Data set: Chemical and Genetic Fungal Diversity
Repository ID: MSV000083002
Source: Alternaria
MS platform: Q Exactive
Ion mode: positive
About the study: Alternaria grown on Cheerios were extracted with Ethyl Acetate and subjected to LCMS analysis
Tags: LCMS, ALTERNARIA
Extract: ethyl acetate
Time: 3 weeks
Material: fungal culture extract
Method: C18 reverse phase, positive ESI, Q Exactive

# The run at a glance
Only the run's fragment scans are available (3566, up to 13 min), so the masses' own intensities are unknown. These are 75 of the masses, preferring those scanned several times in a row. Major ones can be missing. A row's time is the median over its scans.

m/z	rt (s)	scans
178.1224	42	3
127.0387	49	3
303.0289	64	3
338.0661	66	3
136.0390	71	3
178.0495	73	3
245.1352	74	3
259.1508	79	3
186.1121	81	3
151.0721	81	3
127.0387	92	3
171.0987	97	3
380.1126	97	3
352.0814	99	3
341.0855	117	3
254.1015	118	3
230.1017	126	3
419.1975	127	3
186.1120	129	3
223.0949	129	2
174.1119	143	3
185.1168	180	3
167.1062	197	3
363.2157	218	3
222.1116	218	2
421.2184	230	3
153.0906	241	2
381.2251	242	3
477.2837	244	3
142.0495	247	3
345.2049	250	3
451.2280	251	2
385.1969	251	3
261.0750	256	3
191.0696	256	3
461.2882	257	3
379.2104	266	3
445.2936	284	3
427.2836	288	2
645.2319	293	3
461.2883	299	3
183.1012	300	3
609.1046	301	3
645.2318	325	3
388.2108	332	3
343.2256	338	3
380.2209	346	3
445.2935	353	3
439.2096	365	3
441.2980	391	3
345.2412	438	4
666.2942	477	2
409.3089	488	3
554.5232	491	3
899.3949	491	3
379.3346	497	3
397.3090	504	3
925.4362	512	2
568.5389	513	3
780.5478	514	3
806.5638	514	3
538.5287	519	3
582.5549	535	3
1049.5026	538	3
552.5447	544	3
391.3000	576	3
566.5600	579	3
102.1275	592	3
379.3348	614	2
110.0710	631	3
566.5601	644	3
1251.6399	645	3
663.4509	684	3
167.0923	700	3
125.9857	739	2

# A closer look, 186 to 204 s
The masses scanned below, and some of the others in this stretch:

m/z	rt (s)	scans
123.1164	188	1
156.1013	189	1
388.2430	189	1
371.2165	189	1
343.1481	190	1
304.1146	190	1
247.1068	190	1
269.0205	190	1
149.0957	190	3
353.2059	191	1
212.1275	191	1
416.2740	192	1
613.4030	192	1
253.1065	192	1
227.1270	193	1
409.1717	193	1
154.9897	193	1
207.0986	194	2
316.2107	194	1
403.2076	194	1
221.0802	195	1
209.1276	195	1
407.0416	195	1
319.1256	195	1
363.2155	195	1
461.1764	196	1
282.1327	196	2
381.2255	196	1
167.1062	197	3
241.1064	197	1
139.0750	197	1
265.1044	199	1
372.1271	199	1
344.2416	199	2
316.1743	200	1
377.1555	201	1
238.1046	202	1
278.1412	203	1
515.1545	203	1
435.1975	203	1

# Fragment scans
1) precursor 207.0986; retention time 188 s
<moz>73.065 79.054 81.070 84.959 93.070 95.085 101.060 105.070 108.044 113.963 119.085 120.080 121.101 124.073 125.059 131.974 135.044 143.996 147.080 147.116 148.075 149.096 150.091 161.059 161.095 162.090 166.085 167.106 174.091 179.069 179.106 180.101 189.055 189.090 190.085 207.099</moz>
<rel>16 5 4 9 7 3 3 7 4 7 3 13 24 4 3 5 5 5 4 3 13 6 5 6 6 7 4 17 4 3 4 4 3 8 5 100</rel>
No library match. Formula: undetermined. By mass alone: 150.091 C9H12NO+, 125.059 C7H9O2+, 101.060 C5H9O2+, 95.085 C7H11+, 93.070 C7H9+, 81.070 C6H9+, 79.054 C6H7+, 73.065 C4H9O+.

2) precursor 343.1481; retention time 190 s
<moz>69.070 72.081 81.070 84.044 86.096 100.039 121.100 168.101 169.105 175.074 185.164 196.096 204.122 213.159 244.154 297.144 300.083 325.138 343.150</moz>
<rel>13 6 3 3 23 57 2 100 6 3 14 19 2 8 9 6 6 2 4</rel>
Ion formula probably C15H23N2O7+. This spectrum alone may not be enough to confirm it. Estimated probability 0.69.
Annotated peaks: m/z 69.070 C5H9+; m/z 72.081 C4H10N+; m/z 86.096 C5H12N+; m/z 100.039 C4H6NO2+; m/z 168.101 C9H14NO2+; m/z 196.096 C10H14NO3+; m/z 213.159 C11H21N2O2+; m/z 244.154 C12H22NO4+ loss of C3HNO3; m/z 297.144 C14H21N2O5+ loss of CH2O2; m/z 343.150 C15H23N2O7+ (precursor)

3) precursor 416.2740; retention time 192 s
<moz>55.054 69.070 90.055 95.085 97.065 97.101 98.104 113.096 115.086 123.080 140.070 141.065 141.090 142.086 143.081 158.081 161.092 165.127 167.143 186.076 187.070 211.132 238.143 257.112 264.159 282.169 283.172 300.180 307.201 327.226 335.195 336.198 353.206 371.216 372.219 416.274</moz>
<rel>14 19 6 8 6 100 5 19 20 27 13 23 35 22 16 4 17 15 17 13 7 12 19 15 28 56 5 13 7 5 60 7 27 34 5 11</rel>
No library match. Tentative formulas, best first: C20H38N3O6+ 0.51. If right, neutral C20H37N3O6, [M+H]+. Assuming C20H38N3O6+: assigned product ions: 371.216 C18H31N2O6+, 353.206 C18H29N2O5+, 335.195 C18H27N2O4+, 327.226 C17H31N2O4+, 307.201 C17H27N2O3+, 300.180 C15H26NO5+, 282.169 C15H24NO4+, 257.112 C11H17N2O5+, 238.143 C13H20NO3+, 211.132 C12H19O3+, 187.070 C7H11N2O4+, 186.076 C8H12NO4+, 167.143 C11H19O+, 165.127 C11H17O+, 161.092 C6H13N2O3+, 158.081 C7H12NO3+, 143.081 C6H11N2O2+, 142.086 C7H12NO2+, 141.090 C8H13O2+, 141.065 C6H9N2O2+, 140.070 C7H10NO2+, 123.080 C8H11O+, 115.086 C5H11N2O+, 113.096 C7H13O+, 97.101 C7H13+, 97.065 C6H9O+, 95.085 C7H11+, 90.055 C3H8NO2+, 69.070 C5H9+, 55.054 C4H7+. Precursor loses C2H7N to 371.216.

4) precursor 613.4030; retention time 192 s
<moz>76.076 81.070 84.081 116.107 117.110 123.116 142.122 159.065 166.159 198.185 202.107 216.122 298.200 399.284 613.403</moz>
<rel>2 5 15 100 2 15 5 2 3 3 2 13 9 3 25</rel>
Ion formula probably C32H57N2O9+. Estimated probability 0.78.
Annotated peaks: m/z 81.070 C6H9+; m/z 84.081 C5H10N+; m/z 116.107 C6H14NO+; m/z 123.116 C9H15+; m/z 142.122 C8H16NO+; m/z 216.122 C10H18NO4+; m/z 298.200 C16H28NO4+; m/z 613.403 C32H57N2O9+ (precursor)

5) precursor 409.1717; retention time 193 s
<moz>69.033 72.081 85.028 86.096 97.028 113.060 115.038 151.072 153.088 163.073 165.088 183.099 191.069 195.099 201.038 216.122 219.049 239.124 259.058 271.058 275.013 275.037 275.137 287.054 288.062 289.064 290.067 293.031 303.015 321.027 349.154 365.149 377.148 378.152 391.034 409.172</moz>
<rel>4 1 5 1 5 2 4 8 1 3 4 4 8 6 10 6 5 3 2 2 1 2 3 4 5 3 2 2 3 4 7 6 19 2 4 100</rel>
Ion formula probably C18H30KN2O6+. Another ion of the same compound would help confirm this.

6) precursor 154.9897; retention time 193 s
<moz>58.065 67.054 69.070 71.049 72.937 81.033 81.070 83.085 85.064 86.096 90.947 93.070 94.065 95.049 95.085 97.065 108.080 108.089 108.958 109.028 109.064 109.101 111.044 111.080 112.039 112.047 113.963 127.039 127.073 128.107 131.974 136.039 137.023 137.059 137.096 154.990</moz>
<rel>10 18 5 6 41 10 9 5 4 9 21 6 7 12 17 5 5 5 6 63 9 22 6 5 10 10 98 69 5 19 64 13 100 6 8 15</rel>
Reads as iron adduct ion (FeC4H7N2O+). Estimated probability 0.93.

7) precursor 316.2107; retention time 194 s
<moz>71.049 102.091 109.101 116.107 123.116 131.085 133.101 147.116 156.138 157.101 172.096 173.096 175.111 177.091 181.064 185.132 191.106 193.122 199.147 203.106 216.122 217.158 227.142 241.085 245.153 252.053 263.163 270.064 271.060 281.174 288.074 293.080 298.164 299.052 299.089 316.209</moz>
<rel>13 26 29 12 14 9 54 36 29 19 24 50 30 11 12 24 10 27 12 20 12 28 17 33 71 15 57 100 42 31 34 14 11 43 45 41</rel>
The ion is C16H30NO5+. Estimated probability 0.91.
Annotated peaks: m/z 71.049 C4H7O+; m/z 109.101 C8H13+; m/z 123.116 C9H15+; m/z 131.085 C10H11+; m/z 133.101 C10H13+; m/z 147.116 C11H15+; m/z 156.138 C9H18NO+; m/z 157.101 C12H13+; m/z 172.096 C8H14NO3+; m/z 173.096 C12H13O+; m/z 185.132 C14H17+; m/z 199.147 C15H19+; m/z 203.106 C13H15O2+; m/z 216.122 C10H18NO4+; m/z 217.158 C15H21O+; m/z 227.142 C16H19O+; m/z 245.153 C16H21O2+; m/z 263.163 C16H23O3+ loss of 2 H2O + NH3; m/z 281.174 C16H25O4+ loss of H2O + NH3; m/z 316.209 C16H30NO5+ (precursor)

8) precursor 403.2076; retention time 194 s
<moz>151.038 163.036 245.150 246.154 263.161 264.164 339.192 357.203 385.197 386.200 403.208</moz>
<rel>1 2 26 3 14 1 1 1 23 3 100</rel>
Likely formula C21H32O6 ([M+Na]+, ion C21H32NaO6+). Estimated probability 0.74.
Annotated peaks: m/z 163.036 C7H8NaO3+; m/z 245.150 C14H22NaO2+; m/z 263.161 C14H24NaO3+; m/z 385.197 C21H30NaO5+ loss of H2O; m/z 403.208 C21H32NaO6+ (precursor)

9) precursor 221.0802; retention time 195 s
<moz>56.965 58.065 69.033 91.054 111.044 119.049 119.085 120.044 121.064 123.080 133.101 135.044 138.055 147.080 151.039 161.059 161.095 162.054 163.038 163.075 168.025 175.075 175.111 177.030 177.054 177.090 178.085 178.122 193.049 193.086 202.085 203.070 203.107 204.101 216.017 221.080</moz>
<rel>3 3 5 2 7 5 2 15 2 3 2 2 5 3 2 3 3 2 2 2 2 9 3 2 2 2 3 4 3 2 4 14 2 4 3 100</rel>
The ion is C12H13O4+. Estimated probability 1.00.
Annotated peaks: m/z 69.033 C4H5O+; m/z 91.054 C7H7+; m/z 111.044 C6H7O2+; m/z 119.049 C8H7O+; m/z 119.085 C9H11+; m/z 121.064 C8H9O+; m/z 123.080 C8H11O+ loss of C4H2O3; m/z 133.101 C10H13+ loss of C2O4; m/z 135.044 C8H7O2+ loss of C4H6O2; m/z 147.080 C10H11O+ loss of C2H2O3; m/z 151.039 C8H7O3+ loss of C4H6O; m/z 161.059 C10H9O2+ loss of C2H4O2; m/z 163.038 C9H7O3+ loss of C3H6O; m/z 163.075 C10H11O2+ loss of C2H2O2; m/z 175.075 C11H11O2+ loss of CH2O2; m/z 177.054 C10H9O3+ loss of C2H4O; m/z 177.090 C11H13O2+ loss of CO2; m/z 193.049 C10H9O4+ loss of C2H4; m/z 193.086 C11H13O3+ loss of CO; m/z 203.070 C12H11O3+ loss of H2O; m/z 221.080 C12H13O4+ (precursor)

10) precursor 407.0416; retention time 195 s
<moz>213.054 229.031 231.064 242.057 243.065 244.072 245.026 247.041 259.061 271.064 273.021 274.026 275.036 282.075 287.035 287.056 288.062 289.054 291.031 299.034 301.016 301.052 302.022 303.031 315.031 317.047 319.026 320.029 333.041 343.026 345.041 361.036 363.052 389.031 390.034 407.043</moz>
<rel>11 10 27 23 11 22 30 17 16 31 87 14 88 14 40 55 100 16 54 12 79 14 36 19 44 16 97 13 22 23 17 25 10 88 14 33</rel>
Ion formula probably C18H15O9S+. Estimated probability 0.77.
Annotated peaks: m/z 213.054 C13H9O3+; m/z 229.031 C13H9O2S+; m/z 231.064 C13H11O4+; m/z 242.057 C14H10O4+•; m/z 243.065 C14H11O4+; m/z 244.072 C14H12O4+•; m/z 245.026 C13H9O3S+; m/z 247.041 C13H11O3S+; m/z 273.021 C14H9O4S+; m/z 275.036 C14H11O4S+; m/z 288.062 C15H12O6+•; m/z 291.031 C14H11O5S+; m/z 301.016 C15H9O5S+; m/z 301.052 C16H13O4S+; m/z 302.022 C15H10O5S+•; m/z 303.031 C15H11O5S+; m/z 315.031 C16H11O5S+ loss of C2H4O4; m/z 317.047 C16H13O5S+ loss of C2H2O4; m/z 319.026 C15H11O6S+ loss of C3H4O3; m/z 333.041 C16H13O6S+ loss of C2H2O3; m/z 343.026 C17H11O6S+ loss of CH2O2 + H2O; m/z 345.041 C17H13O6S+ loss of CH2O3; m/z 361.036 C17H13O7S+ loss of CH2O2; m/z 363.052 C17H15O7S+ loss of CO2; m/z 389.031 C18H13O8S+ loss of H2O; m/z 407.043 C18H15O9S+ (precursor)

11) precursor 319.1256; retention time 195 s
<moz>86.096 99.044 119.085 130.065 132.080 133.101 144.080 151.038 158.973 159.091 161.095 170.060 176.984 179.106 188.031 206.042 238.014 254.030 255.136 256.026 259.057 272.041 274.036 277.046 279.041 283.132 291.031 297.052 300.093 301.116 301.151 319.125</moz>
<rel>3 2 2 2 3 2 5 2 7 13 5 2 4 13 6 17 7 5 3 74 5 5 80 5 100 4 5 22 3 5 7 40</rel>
Likely formula C14H20N2O5 ([M+Na]+, ion C14H20N2NaO5+). Much of the strong signal is not assigned to this ion.

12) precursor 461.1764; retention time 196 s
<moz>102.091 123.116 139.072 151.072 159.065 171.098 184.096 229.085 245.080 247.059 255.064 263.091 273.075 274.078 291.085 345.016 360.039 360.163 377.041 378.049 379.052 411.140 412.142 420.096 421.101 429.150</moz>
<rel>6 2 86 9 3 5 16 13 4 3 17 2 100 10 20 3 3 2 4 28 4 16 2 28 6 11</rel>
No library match. Formula: undetermined. Precursor loses CH4O to 429.150. By mass alone: 102.091 C5H12NO+.

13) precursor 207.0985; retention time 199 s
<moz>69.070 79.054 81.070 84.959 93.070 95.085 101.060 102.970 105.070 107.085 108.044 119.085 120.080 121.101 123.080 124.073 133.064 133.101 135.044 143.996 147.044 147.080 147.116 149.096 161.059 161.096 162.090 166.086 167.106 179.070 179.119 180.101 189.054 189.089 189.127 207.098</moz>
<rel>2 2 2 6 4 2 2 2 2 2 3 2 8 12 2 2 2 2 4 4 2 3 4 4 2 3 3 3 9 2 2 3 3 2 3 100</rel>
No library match. Formula: undetermined. Precursor loses H2O to 189.089. By mass alone: 123.080 C8H11O+, 107.085 C8H11+, 101.060 C5H9O2+, 95.085 C7H11+, 93.070 C7H9+, 81.070 C6H9+, 79.054 C6H7+, 69.070 C5H9+.

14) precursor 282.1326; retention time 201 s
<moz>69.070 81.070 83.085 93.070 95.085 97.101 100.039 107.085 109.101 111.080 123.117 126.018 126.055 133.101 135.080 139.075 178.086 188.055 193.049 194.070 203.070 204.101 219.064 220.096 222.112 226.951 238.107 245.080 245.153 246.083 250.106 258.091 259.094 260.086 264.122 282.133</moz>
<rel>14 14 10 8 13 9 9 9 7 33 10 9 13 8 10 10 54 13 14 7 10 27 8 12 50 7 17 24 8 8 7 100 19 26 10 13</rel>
Likely formula C14H19NO5 ([M+H]+, ion C14H20NO5+). Estimated probability 0.94.
Annotated peaks: m/z 69.070 C5H9+; m/z 81.070 C6H9+; m/z 83.085 C6H11+; m/z 93.070 C7H9+; m/z 95.085 C7H11+; m/z 97.101 C7H13+; m/z 100.039 C4H6NO2+; m/z 107.085 C8H11+; m/z 109.101 C8H13+; m/z 111.080 C7H11O+; m/z 123.117 C9H15+; m/z 126.018 C5H4NO3+; m/z 126.055 C6H8NO2+; m/z 133.101 C10H13+; m/z 135.080 C9H11O+; m/z 139.075 C8H11O2+; m/z 178.086 C10H12NO2+; m/z 188.055 C7H10NO5+ loss of C7H10; m/z 193.049 C10H9O4+ loss of C4H11NO; m/z 203.070 C12H11O3+; m/z 204.101 C12H14NO2+ loss of C2H6O3; m/z 219.064 C12H11O4+; m/z 220.096 C12H14NO3+ loss of C2H6O2; m/z 222.112 C12H16NO3+ loss of C2H4O2; m/z 238.107 C12H16NO4+ loss of C2H4O; m/z 250.106 C13H16NO4+ loss of CH4O; m/z 264.122 C14H18NO4+ loss of H2O; m/z 282.133 C14H20NO5+ (precursor)

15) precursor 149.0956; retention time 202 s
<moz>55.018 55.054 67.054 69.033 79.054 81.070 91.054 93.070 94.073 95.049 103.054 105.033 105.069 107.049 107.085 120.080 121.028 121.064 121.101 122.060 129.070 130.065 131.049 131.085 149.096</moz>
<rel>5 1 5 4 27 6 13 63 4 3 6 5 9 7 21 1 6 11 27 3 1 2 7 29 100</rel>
The ion is C10H13O+. Estimated probability 1.00.
Annotated peaks: m/z 55.018 C3H3O+ loss of C7H10; m/z 67.054 C5H7+ loss of C5H6O; m/z 69.033 C4H5O+ loss of C6H8; m/z 79.054 C6H7+ loss of C4H6O; m/z 81.070 C6H9+ loss of C4H4O; m/z 91.054 C7H7+ loss of C3H6O; m/z 93.070 C7H9+ loss of C3H4O; m/z 95.049 C6H7O+ loss of C4H6; m/z 103.054 C8H7+ loss of C2H6O; m/z 105.033 C7H5O+ loss of C3H8; m/z 105.069 C8H9+ loss of C2H4O; m/z 107.049 C7H7O+ loss of C3H6; m/z 107.085 C8H11+ loss of C2H2O; m/z 121.064 C8H9O+ loss of C2H4; m/z 131.085 C10H11+ loss of H2O; m/z 149.096 C10H13O+ (precursor)

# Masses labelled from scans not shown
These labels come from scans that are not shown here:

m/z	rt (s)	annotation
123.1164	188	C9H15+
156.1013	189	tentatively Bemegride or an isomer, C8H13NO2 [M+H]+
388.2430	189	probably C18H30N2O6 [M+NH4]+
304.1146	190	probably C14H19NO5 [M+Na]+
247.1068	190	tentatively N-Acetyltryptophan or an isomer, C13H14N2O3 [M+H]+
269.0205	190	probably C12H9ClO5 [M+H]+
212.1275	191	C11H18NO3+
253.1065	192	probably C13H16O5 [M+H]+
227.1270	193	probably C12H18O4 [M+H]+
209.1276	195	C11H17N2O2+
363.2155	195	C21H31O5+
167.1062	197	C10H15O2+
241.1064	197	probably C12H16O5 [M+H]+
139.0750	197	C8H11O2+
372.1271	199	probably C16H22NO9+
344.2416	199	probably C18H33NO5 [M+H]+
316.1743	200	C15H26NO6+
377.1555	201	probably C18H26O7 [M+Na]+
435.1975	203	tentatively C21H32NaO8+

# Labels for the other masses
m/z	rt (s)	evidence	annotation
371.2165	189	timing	probably [M+H]+ of the molecule that gives 388.2430 (C18H30N2O6)
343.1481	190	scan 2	tentatively C15H23N2O7+
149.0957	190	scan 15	C10H13O+
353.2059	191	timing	probably [M+H-H2O]+ of the molecule that gives 388.2430 (C18H30N2O6)
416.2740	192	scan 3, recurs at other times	unassigned (perhaps background, or a peak's tail)
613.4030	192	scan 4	tentatively C32H57N2O9+
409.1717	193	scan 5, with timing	probably [M+K]+ of the molecule that gives 388.2430 (C18H30N2O6)
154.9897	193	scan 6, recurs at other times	probably an iron adduct ion (perhaps background, or a peak's tail)
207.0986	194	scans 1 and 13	unassigned
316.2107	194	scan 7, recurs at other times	C16H30NO5+ (perhaps background, or a peak's tail)
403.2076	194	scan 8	probably C21H32O6 [M+Na]+
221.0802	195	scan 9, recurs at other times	C12H13O4+ (perhaps background, or a peak's tail)
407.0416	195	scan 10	tentatively C18H15O9S+
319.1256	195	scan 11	probably C14H20N2O5 [M+Na]+ (the spectrum may be mixed)
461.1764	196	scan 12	unassigned
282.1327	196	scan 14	probably C14H19NO5 [M+H]+
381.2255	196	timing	probably [M+H]+ of the molecule that gives 403.2076 (C21H32O6)
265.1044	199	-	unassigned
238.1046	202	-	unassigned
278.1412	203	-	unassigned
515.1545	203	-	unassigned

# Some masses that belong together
- At 189 s, 4 masses probably come from one molecule, C18H30N2O6: 388.2430 [M+NH4]+, 371.2165 [M+H]+, 409.1717 [M+K]+ and 353.2059 [M+H-H2O]+.
- At 194 s, 2 masses probably come from one molecule, C21H32O6: 403.2076 [M+Na]+ and 381.2255 [M+H]+.